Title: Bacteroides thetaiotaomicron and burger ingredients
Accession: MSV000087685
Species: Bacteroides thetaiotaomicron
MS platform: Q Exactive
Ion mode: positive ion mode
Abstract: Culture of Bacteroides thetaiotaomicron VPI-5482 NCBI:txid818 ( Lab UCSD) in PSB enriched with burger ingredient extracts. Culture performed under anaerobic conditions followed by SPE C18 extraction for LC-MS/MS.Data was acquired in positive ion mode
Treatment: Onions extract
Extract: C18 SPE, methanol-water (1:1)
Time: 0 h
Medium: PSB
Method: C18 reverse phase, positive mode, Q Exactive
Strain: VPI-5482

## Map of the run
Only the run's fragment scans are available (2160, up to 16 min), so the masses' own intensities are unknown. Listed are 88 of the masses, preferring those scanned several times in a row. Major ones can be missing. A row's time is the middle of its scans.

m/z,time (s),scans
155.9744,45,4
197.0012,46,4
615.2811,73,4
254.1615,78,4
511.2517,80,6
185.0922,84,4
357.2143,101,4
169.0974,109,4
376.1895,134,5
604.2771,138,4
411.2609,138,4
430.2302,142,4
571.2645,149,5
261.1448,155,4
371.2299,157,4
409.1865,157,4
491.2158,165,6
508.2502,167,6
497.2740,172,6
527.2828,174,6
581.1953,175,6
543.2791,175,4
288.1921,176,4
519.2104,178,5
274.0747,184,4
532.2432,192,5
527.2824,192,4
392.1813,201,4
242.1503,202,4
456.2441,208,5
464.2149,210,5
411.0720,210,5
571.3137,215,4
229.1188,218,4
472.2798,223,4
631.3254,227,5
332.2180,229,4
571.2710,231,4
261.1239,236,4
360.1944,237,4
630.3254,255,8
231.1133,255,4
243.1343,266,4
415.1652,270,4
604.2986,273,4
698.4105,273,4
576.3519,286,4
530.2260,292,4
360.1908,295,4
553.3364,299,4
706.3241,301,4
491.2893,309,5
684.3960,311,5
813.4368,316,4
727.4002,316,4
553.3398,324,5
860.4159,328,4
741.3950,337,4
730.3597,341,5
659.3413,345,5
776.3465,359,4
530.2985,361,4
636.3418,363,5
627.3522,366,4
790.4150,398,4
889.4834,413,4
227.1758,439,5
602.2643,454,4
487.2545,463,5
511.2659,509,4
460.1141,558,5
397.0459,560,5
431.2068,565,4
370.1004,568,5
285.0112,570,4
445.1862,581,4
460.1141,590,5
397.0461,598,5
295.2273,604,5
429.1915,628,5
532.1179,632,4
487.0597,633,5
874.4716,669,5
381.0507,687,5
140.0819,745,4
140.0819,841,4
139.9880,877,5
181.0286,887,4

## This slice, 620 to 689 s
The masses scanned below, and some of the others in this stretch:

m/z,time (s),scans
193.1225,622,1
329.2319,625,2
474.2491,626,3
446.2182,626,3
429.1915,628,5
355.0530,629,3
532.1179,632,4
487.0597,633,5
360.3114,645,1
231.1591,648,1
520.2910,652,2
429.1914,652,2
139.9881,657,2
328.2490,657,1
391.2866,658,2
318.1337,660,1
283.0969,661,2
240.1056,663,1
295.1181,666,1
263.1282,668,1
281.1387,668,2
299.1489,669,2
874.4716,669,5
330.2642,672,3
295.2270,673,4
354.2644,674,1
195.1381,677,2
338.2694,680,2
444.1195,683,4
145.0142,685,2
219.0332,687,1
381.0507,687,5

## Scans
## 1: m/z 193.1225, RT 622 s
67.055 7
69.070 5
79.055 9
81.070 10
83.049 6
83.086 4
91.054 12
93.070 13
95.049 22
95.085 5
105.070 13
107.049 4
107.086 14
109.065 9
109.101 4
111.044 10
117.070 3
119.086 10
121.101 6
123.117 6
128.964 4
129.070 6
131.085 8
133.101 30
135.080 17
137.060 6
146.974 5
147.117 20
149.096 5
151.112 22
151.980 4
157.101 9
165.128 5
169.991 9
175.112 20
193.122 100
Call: Composition C12H17O2+; not identified further. Estimated probability 1.00.
Fragment ions:
  67.055 = C5H7+
  69.070 = C5H9+
  79.055 = C6H7+
  81.070 = C6H9+
  83.049 = C5H7O+
  83.086 = C6H11+
  91.054 = C7H7+
  93.070 = C7H9+
  95.049 = C6H7O+ (C6H10O lost)
  95.085 = C7H11+ (C5H6O2 lost)
  105.070 = C8H9+ (C4H8O2 lost)
  107.049 = C7H7O+ (C5H10O lost)
  107.086 = C8H11+ (C4H6O2 lost)
  109.065 = C7H9O+ (C5H8O lost)
  109.101 = C8H13+ (C4H4O2 lost)
  111.044 = C6H7O2+ (C6H10 lost)
  117.070 = C9H9+ (C3H8O2 lost)
  119.086 = C9H11+ (C3H6O2 lost)
  121.101 = C9H13+ (C3H4O2 lost)
  123.117 = C9H15+ (C3H2O2 lost)
  129.070 = C10H9+
  131.085 = C10H11+ (C2H6O2 lost)
  133.101 = C10H13+ (C2H4O2 lost)
  135.080 = C9H11O+ (C3H6O lost)
  137.060 = C8H9O2+ (C4H8 lost)
  147.117 = C11H15+ (CH2O2 lost)
  149.096 = C10H13O+ (C2H4O lost)
  151.112 = C10H15O+ (C2H2O lost)
  157.101 = C12H13+ (2 H2O lost)
  165.128 = C11H17O+ (CO lost)
  175.112 = C12H15O+ (H2O lost)
  193.122 = precursor

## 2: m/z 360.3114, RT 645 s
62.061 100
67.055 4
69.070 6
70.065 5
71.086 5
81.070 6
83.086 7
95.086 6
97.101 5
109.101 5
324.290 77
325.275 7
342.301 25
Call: C20H42NO4+; most likely C20H41NO4 as [M+H]+. No structure assigned. Estimated probability 0.99.
Chance of each structure for C20H41NO4 [M+H]+:
  0.11 9,10-dihydroxy-N-(2-hydroxyethyl)octadecanamide, CCCCCCCCC(O)C(O)CCCCCCCC(=O)NCCO
  0.89 none of these
Fragment ions:
  62.061 = C2H8NO+
  67.055 = C5H7+
  69.070 = C5H9+
  70.065 = C4H8N+
  71.086 = C5H11+
  81.070 = C6H9+
  83.086 = C6H11+
  95.086 = C7H11+
  97.101 = C7H13+
  109.101 = C8H13+
  324.290 = C20H38NO2+ (2 H2O lost)
  325.275 = C20H37O3+ (H2O + NH3 lost)
  342.301 = C20H40NO3+ (H2O lost)

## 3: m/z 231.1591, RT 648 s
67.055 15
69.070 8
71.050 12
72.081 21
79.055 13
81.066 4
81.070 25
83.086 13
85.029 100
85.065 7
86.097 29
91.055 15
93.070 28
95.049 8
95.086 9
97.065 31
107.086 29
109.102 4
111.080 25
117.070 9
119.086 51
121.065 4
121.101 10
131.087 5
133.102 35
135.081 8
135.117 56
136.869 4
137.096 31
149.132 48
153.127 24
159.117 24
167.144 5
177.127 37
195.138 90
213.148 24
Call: Best formula C12H22O4 as [M+H]+; not identified further.
Fragment ions:
  67.055 = C5H7+
  69.070 = C5H9+
  71.050 = C4H7O+
  79.055 = C6H7+
  81.070 = C6H9+
  83.086 = C6H11+
  85.029 = C4H5O2+
  85.065 = C5H9O+
  91.055 = C7H7+
  93.070 = C7H9+
  95.049 = C6H7O+
  95.086 = C7H11+
  97.065 = C6H9O+
  107.086 = C8H11+
  109.102 = C8H13+
  111.080 = C7H11O+
  117.070 = C9H9+
  119.086 = C9H11+
  121.065 = C8H9O+
  121.101 = C9H13+
  131.087 = C10H11+
  133.102 = C10H13+
  135.081 = C9H11O+
  135.117 = C10H15+
  137.096 = C9H13O+
  149.132 = C11H17+
  153.127 = C10H17O+ (C2H6O3 lost)
  159.117 = C12H15+
  167.144 = C11H19O+ (CH2O2 + H2O lost)
  177.127 = C12H17O+ (3 H2O lost)
  195.138 = C12H19O2+ (2 H2O lost)
  213.148 = C12H21O3+ (H2O lost)

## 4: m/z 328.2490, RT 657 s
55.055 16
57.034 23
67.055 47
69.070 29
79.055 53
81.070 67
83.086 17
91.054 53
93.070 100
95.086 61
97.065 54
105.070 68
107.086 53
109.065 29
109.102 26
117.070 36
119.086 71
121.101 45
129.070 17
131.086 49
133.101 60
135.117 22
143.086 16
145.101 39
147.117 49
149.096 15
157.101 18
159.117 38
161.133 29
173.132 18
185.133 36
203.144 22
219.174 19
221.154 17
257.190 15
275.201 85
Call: Composition C18H34NO4+; not identified further. Estimated probability 1.00.
Fragment ions:
  55.055 = C4H7+
  57.034 = C3H5O+
  67.055 = C5H7+
  69.070 = C5H9+
  79.055 = C6H7+
  81.070 = C6H9+
  83.086 = C6H11+
  91.054 = C7H7+
  93.070 = C7H9+
  95.086 = C7H11+
  97.065 = C6H9O+
  105.070 = C8H9+
  107.086 = C8H11+
  109.065 = C7H9O+
  109.102 = C8H13+
  117.070 = C9H9+
  119.086 = C9H11+
  121.101 = C9H13+
  129.070 = C10H9+
  131.086 = C10H11+
  133.101 = C10H13+
  135.117 = C10H15+
  143.086 = C11H11+
  145.101 = C11H13+
  147.117 = C11H15+
  149.096 = C10H13O+
  157.101 = C12H13+
  159.117 = C12H15+
  161.133 = C12H17+
  173.132 = C13H17+
  219.174 = C15H23O+
  257.190 = C18H25O+
  275.201 = C18H27O2+ (2 H2O + NH3 lost)

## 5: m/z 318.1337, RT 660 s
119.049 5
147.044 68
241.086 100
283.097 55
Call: Composition C17H20NO5+; not identified further. Estimated probability 1.00.
Fragment ions:
  119.049 = C8H7O+
  147.044 = C9H7O2+
  241.086 = C15H13O3+ (C2H7NO2 lost)
  283.097 = C17H15O4+ (H2O + NH3 lost)

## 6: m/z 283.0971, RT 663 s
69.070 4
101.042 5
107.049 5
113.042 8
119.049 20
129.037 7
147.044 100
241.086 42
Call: Composition C17H15O4+; not identified further. Estimated probability 1.00.
Fragment ions:
  69.070 = C5H9+
  107.049 = C7H7O+
  119.049 = C8H7O+
  147.044 = C9H7O2+
  241.086 = C15H13O3+ (C2H2O lost)

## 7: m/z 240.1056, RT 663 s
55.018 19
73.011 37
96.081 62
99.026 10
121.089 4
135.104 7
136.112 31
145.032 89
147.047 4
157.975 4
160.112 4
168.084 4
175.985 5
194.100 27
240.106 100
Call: Composition C12H18NO2S+; not identified further. Estimated probability 0.92. Class: Carboxylic acids and derivatives.
Fragment ions:
  55.018 = C3H3O+
  73.011 = C3H5S+
  96.081 = C6H10N+
  99.026 = C5H7S+
  136.112 = C9H14N+
  145.032 = C6H9O2S+ (C6H9N lost)
  147.047 = C6H11O2S+ (C6H7N lost)
  160.112 = C11H14N+ (CH4O2S lost)
  168.084 = C9H14NS+ (C3H4O2 lost)
  194.100 = C11H16NS+ (CH2O2 lost)
  240.106 = precursor

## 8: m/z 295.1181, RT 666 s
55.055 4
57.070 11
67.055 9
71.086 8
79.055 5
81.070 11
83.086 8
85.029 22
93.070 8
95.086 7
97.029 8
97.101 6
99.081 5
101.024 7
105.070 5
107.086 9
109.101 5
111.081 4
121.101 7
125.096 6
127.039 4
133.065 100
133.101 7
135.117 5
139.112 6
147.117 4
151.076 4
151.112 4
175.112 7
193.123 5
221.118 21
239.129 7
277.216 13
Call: Composition C15H19O6+; not identified further. Estimated probability 0.99.
Fragment ions:
  55.055 = C4H7+
  57.070 = C4H9+
  67.055 = C5H7+
  71.086 = C5H11+
  79.055 = C6H7+
  81.070 = C6H9+
  83.086 = C6H11+
  85.029 = C4H5O2+
  93.070 = C7H9+
  95.086 = C7H11+
  97.029 = C5H5O2+
  97.101 = C7H13+
  99.081 = C6H11O+
  101.024 = C4H5O3+
  105.070 = C8H9+
  107.086 = C8H11+
  109.101 = C8H13+
  111.081 = C7H11O+
  121.101 = C9H13+
  125.096 = C8H13O+
  127.039 = C6H7O3+
  133.065 = C9H9O+
  133.101 = C10H13+
  135.117 = C10H15+
  139.112 = C9H15O+
  147.117 = C11H15+
  151.076 = C9H11O2+
  151.112 = C10H15O+
  175.112 = C12H15O+
  193.123 = C12H17O2+
  221.118 = C13H17O3+ (C2H2O3 lost)
  239.129 = C13H19O4+ (C2O2 lost)

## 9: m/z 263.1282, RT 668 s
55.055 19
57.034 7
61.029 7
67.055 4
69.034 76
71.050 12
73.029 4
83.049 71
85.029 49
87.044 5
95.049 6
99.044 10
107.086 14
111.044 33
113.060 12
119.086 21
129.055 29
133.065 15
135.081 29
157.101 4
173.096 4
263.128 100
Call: Composition C15H19O4+; not identified further. Estimated probability 0.97.
Fragment ions:
  55.055 = C4H7+
  57.034 = C3H5O+
  61.029 = C2H5O2+
  67.055 = C5H7+
  69.034 = C4H5O+
  71.050 = C4H7O+
  73.029 = C3H5O2+
  83.049 = C5H7O+
  85.029 = C4H5O2+
  87.044 = C4H7O2+
  95.049 = C6H7O+
  99.044 = C5H7O2+
  107.086 = C8H11+
  111.044 = C6H7O2+
  113.060 = C6H9O2+
  119.086 = C9H11+
  129.055 = C6H9O3+
  133.065 = C9H9O+
  135.081 = C9H11O+
  157.101 = C12H13+
  173.096 = C12H13O+ (C3H6O3 lost)
  263.128 = precursor

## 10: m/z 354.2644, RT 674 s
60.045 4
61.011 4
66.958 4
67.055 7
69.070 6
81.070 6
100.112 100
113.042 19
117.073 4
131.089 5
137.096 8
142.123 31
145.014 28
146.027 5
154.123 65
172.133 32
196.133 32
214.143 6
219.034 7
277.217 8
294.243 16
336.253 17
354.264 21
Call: Tentative composition C20H36NO4+. Estimated probability 0.89.
Fragment ions:
  60.045 = C2H6NO+
  67.055 = C5H7+
  69.070 = C5H9+
  81.070 = C6H9+
  100.112 = C6H14N+
  137.096 = C9H13O+
  142.123 = C8H16NO+
  154.123 = C9H16NO+
  172.133 = C9H18NO2+
  196.133 = C11H18NO2+
  214.143 = C11H20NO3+
  277.217 = C18H29O2+ (C2H7NO2 lost)
  294.243 = C18H32NO2+ (C2H4O2 lost)
  336.253 = C20H34NO3+ (H2O lost)
  354.264 = precursor

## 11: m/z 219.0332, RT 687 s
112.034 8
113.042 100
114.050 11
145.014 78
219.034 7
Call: Composition C9H15S3+; not identified further. Estimated probability 0.98.
Chance of each structure for C9H14S3 [M+H]+:
  0.20 2-[(prop-2-enyldisulfanyl)methyl]-3,4-dihydro-2H-thiopyran, C=CCSSCC1CCC=CS1
  0.04 3-[(prop-2-enyldisulfanyl)methyl]-3,4-dihydro-2H-thiopyran, C=CCSSCC1CC=CSC1
  0.76 none of these
Fragment ions:
  113.042 = C6H9S+
  145.014 = C6H9S2+ (C3H6S lost)
  219.034 = precursor

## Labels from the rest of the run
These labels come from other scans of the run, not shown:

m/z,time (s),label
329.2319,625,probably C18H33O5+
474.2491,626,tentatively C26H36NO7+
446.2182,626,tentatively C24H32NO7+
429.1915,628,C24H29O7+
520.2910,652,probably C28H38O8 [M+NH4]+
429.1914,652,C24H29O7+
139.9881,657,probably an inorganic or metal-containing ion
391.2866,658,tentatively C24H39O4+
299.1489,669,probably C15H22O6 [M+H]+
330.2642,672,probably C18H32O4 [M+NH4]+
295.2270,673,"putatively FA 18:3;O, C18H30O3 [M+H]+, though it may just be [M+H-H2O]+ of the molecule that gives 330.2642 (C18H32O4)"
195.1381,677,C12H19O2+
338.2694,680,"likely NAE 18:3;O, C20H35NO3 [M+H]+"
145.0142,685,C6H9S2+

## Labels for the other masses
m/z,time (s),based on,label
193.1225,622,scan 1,C12H17O2+
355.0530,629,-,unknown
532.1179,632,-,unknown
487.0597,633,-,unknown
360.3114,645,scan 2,probably C20H41NO4 [M+H]+
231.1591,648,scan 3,probably C12H22O4 [M+H]+
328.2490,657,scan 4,C18H34NO4+
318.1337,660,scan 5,C17H20NO5+
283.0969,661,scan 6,C17H15O4+
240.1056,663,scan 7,C12H18NO2S+
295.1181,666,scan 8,C15H19O6+
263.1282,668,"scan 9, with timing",probably [M+H-2H2O]+ of the molecule that gives 299.1489 (C15H22O6)
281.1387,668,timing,probably [M+H-H2O]+ of the molecule that gives 299.1489 (C15H22O6)
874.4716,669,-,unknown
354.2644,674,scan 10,tentatively C20H36NO4+
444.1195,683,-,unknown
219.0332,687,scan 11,C9H15S3+
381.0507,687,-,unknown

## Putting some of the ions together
- At 669 s, 3 masses probably come from one molecule, C15H22O6: 299.1489 [M+H]+, 281.1387 [M+H-H2O]+ and 263.1282 [M+H-2H2O]+.